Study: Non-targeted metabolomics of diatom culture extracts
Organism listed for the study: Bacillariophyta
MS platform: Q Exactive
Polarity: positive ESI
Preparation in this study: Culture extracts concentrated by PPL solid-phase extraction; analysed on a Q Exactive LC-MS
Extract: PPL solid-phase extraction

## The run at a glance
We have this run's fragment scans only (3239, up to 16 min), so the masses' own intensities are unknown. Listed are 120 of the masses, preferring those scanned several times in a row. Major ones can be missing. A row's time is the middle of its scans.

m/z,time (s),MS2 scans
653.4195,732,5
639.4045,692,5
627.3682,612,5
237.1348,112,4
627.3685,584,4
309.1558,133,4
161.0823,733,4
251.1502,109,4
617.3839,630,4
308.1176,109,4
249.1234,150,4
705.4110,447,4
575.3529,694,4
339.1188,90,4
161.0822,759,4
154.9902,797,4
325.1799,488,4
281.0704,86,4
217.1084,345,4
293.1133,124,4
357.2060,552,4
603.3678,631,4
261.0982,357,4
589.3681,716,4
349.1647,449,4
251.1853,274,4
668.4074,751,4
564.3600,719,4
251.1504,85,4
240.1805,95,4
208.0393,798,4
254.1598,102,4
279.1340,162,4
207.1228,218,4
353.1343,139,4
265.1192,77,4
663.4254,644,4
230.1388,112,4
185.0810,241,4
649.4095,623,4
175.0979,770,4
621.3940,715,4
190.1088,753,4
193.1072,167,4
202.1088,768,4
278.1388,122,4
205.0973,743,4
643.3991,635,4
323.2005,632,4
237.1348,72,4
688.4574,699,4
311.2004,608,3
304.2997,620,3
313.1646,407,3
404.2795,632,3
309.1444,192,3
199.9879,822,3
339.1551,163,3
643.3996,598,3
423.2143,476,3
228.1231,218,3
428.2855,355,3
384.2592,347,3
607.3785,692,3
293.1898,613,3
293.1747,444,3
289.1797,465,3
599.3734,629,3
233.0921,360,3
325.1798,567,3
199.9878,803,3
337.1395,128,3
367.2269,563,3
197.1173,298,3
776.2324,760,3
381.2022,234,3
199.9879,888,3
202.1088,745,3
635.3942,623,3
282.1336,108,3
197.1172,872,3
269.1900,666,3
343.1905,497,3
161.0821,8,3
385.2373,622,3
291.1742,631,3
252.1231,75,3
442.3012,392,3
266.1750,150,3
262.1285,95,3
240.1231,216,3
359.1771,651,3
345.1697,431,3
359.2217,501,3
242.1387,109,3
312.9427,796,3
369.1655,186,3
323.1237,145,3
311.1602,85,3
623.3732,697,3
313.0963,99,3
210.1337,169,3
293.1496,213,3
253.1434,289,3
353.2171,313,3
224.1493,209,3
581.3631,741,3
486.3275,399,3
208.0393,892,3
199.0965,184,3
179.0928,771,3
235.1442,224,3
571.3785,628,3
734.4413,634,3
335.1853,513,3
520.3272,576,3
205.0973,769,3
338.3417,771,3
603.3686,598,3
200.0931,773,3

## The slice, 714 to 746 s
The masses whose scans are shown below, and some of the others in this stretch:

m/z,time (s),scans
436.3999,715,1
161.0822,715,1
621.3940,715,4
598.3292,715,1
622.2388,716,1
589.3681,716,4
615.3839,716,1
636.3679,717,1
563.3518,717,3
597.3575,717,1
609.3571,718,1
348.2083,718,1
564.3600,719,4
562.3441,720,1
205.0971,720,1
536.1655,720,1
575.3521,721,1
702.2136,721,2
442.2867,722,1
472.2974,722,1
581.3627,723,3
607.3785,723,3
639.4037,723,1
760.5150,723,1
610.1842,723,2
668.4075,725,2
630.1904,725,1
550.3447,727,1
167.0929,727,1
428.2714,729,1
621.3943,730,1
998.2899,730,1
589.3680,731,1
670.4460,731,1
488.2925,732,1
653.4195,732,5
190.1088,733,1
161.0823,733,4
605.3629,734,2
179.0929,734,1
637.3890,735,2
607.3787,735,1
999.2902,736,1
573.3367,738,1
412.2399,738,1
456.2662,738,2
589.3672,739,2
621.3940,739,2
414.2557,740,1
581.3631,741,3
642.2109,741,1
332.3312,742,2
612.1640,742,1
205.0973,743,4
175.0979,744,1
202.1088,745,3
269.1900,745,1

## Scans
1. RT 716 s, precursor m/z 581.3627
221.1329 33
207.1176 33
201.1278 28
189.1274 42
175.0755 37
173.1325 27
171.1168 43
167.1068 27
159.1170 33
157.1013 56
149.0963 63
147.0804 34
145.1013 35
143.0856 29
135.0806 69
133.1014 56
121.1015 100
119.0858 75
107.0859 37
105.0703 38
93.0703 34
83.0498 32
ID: Best ion formula, uncertain: C39H49O4+.
Peak formulas, by exact mass:
- 83.0498 C5H7O+
- 93.0703 C7H9+
- 105.0703 C8H9+
- 107.0859 C8H11+
- 119.0858 C9H11+
- 143.0856 C11H11+
- 147.0804 C10H11O+
- 157.1013 C12H13+
- 159.1170 C12H15+
- 167.1068 C10H15O2+
- 171.1168 C13H15+
- 173.1325 C13H17+
- 175.0755 C11H11O2+
- 189.1274 C13H17O+
- 201.1278 C14H17O+
- 207.1176 C16H15+
- 221.1329 C17H17+

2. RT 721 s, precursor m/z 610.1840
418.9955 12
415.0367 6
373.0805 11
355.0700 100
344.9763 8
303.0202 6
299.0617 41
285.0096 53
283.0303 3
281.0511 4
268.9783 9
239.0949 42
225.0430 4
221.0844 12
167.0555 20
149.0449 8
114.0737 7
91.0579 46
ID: Reads as siloxane background ion.

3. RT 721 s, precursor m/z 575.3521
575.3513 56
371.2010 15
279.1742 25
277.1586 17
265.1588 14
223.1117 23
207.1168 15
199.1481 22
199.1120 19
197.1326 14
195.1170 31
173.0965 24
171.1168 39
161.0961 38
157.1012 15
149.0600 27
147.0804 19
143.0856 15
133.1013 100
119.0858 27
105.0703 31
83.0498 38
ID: By mass alone: 171.1168 C13H15+, 157.1012 C12H13+, 143.0856 C11H11+, 119.0858 C9H11+, 105.0703 C8H9+. No formula scored well. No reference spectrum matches.

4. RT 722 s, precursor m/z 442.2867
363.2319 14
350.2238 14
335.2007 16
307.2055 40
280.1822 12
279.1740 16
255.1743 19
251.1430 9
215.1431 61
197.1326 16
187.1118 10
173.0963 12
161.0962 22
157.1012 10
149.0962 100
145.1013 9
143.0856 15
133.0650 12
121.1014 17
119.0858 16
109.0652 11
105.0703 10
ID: By mass alone: 157.1012 C12H13+, 143.0856 C11H11+, 119.0858 C9H11+, 109.0652 C7H9O+, 105.0703 C8H9+. Candidate ion formulas, none certain: C28H41ClNO+ 0.14. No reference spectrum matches.

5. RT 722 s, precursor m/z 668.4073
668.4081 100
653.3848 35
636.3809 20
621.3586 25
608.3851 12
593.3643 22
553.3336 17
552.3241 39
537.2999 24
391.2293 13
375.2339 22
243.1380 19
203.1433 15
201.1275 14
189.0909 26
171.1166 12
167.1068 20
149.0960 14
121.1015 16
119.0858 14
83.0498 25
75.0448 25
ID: Precursor loses CH4O to 636.3809, C2H4O2 to 608.3851. By mass alone: 171.1166 C13H15+, 167.1068 C10H15O2+, 119.0858 C9H11+. No formula scored well. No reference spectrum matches.

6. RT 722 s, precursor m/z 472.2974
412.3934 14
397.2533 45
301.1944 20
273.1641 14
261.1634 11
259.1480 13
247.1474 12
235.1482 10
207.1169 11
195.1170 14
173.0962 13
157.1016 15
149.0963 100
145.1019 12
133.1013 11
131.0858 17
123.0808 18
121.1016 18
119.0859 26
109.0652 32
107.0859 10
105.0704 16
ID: By mass alone: 157.1016 C12H13+, 131.0858 C10H11+, 119.0859 C9H11+, 109.0652 C7H9O+, 107.0859 C8H11+. No formula scored well. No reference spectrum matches.

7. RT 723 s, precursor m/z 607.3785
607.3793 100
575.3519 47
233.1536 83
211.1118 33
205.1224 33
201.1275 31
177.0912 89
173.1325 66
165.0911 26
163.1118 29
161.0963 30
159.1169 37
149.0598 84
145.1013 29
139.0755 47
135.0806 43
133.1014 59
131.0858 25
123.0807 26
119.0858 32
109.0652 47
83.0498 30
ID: Precursor loses CH4O to 575.3519. Candidate ion formulas, none certain: C41H51O4+ 0.64. If right, neutral C41H50O4, [M+H]+. Assuming C41H51O4+: fragment formulas: 575.3519 C40H47O3+, 233.1536 C15H21O2+, 211.1118 C15H15O+, 205.1224 C13H17O2+, 201.1275 C14H17O+, 177.0912 C11H13O2+, 173.1325 C13H17+, 165.0911 C10H13O2+, 163.1118 C11H15O+, 161.0963 C11H13O+, 159.1169 C12H15+, 149.0598 C9H9O2+, 139.0755 C8H11O2+, 131.0858 C10H11+, 119.0858 C9H11+, 109.0652 C7H9O+, 83.0498 C5H7O+. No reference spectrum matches.

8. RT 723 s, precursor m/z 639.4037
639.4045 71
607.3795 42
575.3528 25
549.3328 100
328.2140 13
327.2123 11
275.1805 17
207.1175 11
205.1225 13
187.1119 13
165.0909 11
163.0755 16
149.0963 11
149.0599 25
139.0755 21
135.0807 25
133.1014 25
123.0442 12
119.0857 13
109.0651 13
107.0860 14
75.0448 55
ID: Best ion formula, uncertain: C42H55O5+. Another ion of the same compound would help confirm this.
Peak formulas, by exact mass:
- 75.0448 C3H7O2+
- 107.0860 C8H11+
- 109.0651 C7H9O+
- 119.0857 C9H11+
- 123.0442 C7H7O2+
- 139.0755 C8H11O2+
- 149.0599 C9H9O2+
- 163.0755 C10H11O2+
- 165.0909 C10H13O2+
- 187.1119 C13H15O+
- 205.1225 C13H17O2+
- 207.1175 C16H15+
- 575.3528 C40H47O3+
- 607.3795 C41H51O4+ (CH4O lost)
- 639.4045 C42H55O5+ (precursor)

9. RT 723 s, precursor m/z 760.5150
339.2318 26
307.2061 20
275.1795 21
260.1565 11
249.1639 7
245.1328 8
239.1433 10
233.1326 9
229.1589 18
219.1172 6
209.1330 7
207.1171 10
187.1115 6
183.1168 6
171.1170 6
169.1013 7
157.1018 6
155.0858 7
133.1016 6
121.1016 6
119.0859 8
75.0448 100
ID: By mass alone: 171.1170 C13H15+, 169.1013 C13H13+, 155.0858 C12H11+, 119.0859 C9H11+. No formula scored well. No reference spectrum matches.

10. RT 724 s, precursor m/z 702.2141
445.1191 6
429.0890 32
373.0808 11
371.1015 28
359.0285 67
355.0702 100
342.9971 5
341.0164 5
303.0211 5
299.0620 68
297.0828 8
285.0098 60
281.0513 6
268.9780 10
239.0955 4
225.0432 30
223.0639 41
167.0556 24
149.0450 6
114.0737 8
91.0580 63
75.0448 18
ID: Reads as siloxane background ion.

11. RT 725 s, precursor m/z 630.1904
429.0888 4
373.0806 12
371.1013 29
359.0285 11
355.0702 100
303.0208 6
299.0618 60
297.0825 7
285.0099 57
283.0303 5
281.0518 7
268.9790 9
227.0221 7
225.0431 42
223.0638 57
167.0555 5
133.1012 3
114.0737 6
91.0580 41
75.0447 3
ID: Reads as siloxane background ion.

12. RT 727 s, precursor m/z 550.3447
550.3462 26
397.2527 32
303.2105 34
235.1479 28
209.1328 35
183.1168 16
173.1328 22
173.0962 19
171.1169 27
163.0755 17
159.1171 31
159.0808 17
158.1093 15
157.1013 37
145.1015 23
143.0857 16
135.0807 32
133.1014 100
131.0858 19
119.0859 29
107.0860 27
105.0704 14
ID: Best ion formula, uncertain: C23H52NO13+. The call may need more than this one scan.
Peak formulas, by exact mass:
- 105.0704 C8H9+
- 107.0860 C8H11+
- 119.0859 C9H11+
- 131.0858 C10H11+
- 143.0857 C11H11+
- 157.1013 C12H13+
- 158.1093 C12H14+•
- 159.0808 C11H11O+
- 159.1171 C12H15+
- 163.0755 C10H11O2+
- 171.1169 C13H15+
- 173.0962 C12H13O+
- 173.1328 C13H17+
- 183.1168 C14H15+
- 209.1328 C16H17+
- 235.1479 C18H19+
- 550.3462 C23H52NO13+ (precursor)

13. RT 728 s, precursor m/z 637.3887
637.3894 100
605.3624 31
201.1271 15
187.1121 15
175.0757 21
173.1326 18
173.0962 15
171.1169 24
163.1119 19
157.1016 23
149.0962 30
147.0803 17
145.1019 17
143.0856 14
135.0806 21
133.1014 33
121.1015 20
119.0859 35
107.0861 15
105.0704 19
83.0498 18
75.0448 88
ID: Precursor loses CH4O to 605.3624. By mass alone: 173.1326 C13H17+, 171.1169 C13H15+, 163.1119 C11H15O+, 157.1016 C12H13+, 143.0856 C11H11+, 119.0859 C9H11+. No formula scored well. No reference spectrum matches.

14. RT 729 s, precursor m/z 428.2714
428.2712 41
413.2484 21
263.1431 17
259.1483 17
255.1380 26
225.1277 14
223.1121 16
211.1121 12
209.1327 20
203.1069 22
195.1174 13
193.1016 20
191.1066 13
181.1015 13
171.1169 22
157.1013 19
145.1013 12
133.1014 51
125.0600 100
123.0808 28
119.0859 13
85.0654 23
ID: By mass alone: 171.1169 C13H15+, 157.1013 C12H13+, 125.0600 C7H9O2+, 119.0859 C9H11+. Candidate ion formulas, none certain: C26H39NO2P+ 0.10. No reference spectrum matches.

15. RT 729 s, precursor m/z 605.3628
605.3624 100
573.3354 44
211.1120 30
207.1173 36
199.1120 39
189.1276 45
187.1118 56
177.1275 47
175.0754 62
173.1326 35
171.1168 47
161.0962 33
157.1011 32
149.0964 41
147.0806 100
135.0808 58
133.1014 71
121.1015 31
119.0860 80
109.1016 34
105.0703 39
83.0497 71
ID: Precursor loses CH4O to 573.3354. By mass alone: 173.1326 C13H17+, 171.1168 C13H15+, 157.1011 C12H13+, 119.0860 C9H11+, 109.1016 C8H13+, 105.0703 C8H9+. No formula scored well. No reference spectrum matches.

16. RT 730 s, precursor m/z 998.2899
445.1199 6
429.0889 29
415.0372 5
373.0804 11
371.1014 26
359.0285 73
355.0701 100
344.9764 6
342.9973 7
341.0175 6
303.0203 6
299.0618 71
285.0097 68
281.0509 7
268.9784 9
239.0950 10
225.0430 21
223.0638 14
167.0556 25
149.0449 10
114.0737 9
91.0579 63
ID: Reads as siloxane background ion.

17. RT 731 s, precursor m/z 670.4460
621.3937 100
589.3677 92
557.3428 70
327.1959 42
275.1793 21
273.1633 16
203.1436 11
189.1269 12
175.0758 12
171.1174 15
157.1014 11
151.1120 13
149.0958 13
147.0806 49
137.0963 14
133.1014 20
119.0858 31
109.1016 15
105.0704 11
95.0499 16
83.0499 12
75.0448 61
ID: By mass alone: 157.1014 C12H13+, 151.1120 C10H15O+, 137.0963 C9H13O+, 119.0858 C9H11+, 109.1016 C8H13+. Candidate ion formulas, none certain: C43H60NO5+ 0.29. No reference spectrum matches.

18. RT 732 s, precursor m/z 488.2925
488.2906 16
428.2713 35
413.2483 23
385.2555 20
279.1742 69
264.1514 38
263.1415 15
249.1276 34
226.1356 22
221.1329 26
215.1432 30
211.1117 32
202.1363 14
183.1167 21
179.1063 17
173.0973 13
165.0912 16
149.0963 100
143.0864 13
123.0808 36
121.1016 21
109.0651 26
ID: Precursor loses C2H4O2 to 428.2713. By mass alone: 165.0912 C10H13O2+, 109.0651 C7H9O+. No formula scored well. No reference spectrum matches.

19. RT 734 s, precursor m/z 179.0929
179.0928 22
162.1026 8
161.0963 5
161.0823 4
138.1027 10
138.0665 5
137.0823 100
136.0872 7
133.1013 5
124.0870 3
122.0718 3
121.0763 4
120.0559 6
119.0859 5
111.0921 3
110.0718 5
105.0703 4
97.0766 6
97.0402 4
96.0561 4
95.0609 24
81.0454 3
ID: Ion C8H11N4O+, likely [M+H]+ of C8H10N4O; structure open.
Peak formulas, by exact mass:
- 95.0609 C5H7N2+ (C3H4N2O lost)
- 96.0561 C4H6N3+ (C4H5NO lost)
- 97.0402 C4H5N2O+ (C4H6N2 lost)
- 97.0766 C5H9N2+ (C3H2N2O lost)
- 110.0718 C5H8N3+ (C3H3NO lost)
- 120.0559 C6H6N3+ (C2H5NO lost)
- 136.0872 C7H10N3+ (HNCO lost)
- 137.0823 C6H9N4+ (C2H2O lost)
- 138.0665 C6H8N3O+ (C2H3N lost)
- 161.0823 C8H9N4+ (H2O lost)
- 179.0928 C8H11N4O+ (precursor)

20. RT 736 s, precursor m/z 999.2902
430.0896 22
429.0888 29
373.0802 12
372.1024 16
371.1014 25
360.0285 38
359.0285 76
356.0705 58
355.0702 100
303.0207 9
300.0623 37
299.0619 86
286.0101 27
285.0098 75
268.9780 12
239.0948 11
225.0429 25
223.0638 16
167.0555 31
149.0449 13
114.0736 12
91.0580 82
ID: Reads as siloxane background ion.

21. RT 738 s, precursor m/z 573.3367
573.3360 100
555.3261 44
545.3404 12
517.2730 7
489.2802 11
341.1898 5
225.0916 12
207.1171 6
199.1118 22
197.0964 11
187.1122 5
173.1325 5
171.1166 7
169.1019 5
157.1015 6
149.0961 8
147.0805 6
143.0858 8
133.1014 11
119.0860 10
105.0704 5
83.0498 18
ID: Precursor loses H2O to 555.3261, C4H8 to 517.2730. By mass alone: 173.1325 C13H17+, 171.1166 C13H15+, 157.1015 C12H13+, 143.0858 C11H11+, 119.0860 C9H11+. No formula scored well. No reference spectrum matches.

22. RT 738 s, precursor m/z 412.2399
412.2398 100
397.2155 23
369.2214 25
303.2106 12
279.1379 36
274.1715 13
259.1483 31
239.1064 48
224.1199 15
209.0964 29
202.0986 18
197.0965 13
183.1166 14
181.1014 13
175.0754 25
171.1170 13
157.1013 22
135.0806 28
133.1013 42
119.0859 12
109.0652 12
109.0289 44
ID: By mass alone: 171.1170 C13H15+, 157.1013 C12H13+, 119.0859 C9H11+, 109.0652 C7H9O+, 109.0289 C6H5O2+. Candidate ion formulas, none certain: C24H31FN3O2+ 0.22; C25H35NO2P+ 0.14. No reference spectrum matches.

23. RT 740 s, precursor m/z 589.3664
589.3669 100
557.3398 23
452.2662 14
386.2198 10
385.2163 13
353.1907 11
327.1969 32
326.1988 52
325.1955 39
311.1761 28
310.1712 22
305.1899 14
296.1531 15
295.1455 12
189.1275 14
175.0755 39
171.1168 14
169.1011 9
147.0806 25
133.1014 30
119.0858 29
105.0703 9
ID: Precursor loses CH4O to 557.3398. By mass alone: 171.1168 C13H15+, 169.1011 C13H13+, 119.0858 C9H11+, 105.0703 C8H9+. No formula scored well. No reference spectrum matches.

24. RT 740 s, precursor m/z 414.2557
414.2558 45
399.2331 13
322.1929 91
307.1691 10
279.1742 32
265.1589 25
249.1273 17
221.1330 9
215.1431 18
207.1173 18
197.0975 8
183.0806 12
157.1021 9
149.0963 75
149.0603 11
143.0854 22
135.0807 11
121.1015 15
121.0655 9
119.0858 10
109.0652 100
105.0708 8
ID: Candidate ion formulas, none certain: C26H37ClNO+ 0.52; C25H37NO2P+ 0.08. If right, neutral C26H36ClNO, [M+H]+. Assuming C26H37ClNO+: assigned product ions: 322.1929 C19H29ClNO+, 279.1742 C20H23O+, 265.1589 C19H21O+, 221.1330 C17H17+, 215.1431 C15H19O+, 207.1173 C16H15+, 183.0806 C13H11O+, 157.1021 C12H13+, 143.0854 C11H11+, 121.0655 C8H9O+, 119.0858 C9H11+, 109.0652 C7H9O+, 105.0708 C8H9+. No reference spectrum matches.

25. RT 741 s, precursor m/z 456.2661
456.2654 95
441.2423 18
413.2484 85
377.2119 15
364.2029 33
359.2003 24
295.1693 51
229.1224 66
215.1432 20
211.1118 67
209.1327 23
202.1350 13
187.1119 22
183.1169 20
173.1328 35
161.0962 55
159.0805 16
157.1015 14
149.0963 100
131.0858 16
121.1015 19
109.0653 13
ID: By mass alone: 173.1328 C13H17+, 157.1015 C12H13+, 131.0858 C10H11+. Candidate ion formulas, none certain: C28H39ClNO2+ 0.23. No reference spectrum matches.

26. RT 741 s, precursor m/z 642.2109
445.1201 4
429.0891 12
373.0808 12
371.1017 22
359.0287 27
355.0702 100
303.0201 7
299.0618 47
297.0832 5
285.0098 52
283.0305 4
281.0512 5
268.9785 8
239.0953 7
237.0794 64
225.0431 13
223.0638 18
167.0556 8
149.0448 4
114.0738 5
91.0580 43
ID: Reads as siloxane background ion.

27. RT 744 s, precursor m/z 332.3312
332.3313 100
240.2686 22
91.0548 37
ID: [M]+ of C23H42N; probably Benzyl-dimethyl-tetradecylammonium, CCCCCCCCCCCCCC[N+](C)(C)Cc1ccccc1 or a near isomer. Likely class: Benzene and substituted derivatives.
Peak formulas, by exact mass:
- 91.0548 C7H7+
- 240.2686 C16H34N+ (C7H8 lost)
- 332.3313 C23H42N+ (precursor)

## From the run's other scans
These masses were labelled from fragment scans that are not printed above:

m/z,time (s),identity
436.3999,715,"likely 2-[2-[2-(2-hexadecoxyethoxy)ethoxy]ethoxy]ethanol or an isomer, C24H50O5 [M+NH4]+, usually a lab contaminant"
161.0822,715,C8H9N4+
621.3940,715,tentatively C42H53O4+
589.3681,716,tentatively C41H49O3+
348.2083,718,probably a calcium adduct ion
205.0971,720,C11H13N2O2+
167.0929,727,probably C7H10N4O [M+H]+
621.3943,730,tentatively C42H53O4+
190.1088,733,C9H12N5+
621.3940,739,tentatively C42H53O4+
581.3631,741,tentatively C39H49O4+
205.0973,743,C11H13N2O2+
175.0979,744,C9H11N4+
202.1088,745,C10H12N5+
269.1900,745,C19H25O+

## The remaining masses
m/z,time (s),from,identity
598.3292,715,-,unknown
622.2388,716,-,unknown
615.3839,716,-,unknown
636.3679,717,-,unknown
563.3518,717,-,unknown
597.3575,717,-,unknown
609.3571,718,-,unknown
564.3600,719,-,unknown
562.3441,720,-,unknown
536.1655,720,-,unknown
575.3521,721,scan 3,unknown
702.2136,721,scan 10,probably a siloxane background ion
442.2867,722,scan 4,unknown
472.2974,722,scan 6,unknown
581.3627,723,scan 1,tentatively C39H49O4+
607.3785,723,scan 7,unknown
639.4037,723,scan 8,tentatively C42H55O5+
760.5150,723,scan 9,unknown
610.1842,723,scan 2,probably a siloxane background ion
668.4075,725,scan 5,unknown
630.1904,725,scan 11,probably a siloxane background ion
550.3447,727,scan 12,tentatively C23H52NO13+
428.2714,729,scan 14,unknown
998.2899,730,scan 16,probably a siloxane background ion
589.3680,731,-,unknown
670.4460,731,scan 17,unknown
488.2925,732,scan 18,unknown
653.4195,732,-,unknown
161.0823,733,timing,probably [M+H-H2O]+ of the molecule that gives 179.0929 (C8H10N4O)
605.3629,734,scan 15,unknown
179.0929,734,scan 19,probably C8H10N4O [M+H]+
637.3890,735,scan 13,unknown
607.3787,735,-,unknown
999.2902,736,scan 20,probably a siloxane background ion
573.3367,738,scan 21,unknown
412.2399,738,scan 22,unknown
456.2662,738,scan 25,unknown
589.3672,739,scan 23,unknown
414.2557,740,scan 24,unknown
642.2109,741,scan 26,probably a siloxane background ion
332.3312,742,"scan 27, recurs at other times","likely Benzyl-dimethyl-tetradecylammonium or an isomer, C23H42N [M]+, usually a lab contaminant (perhaps background, or a peak's tail)"
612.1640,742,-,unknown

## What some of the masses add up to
- At 734 s, 2 masses probably come from one molecule, C8H10N4O: 179.0929 [M+H]+ and 161.0823 [M+H-H2O]+.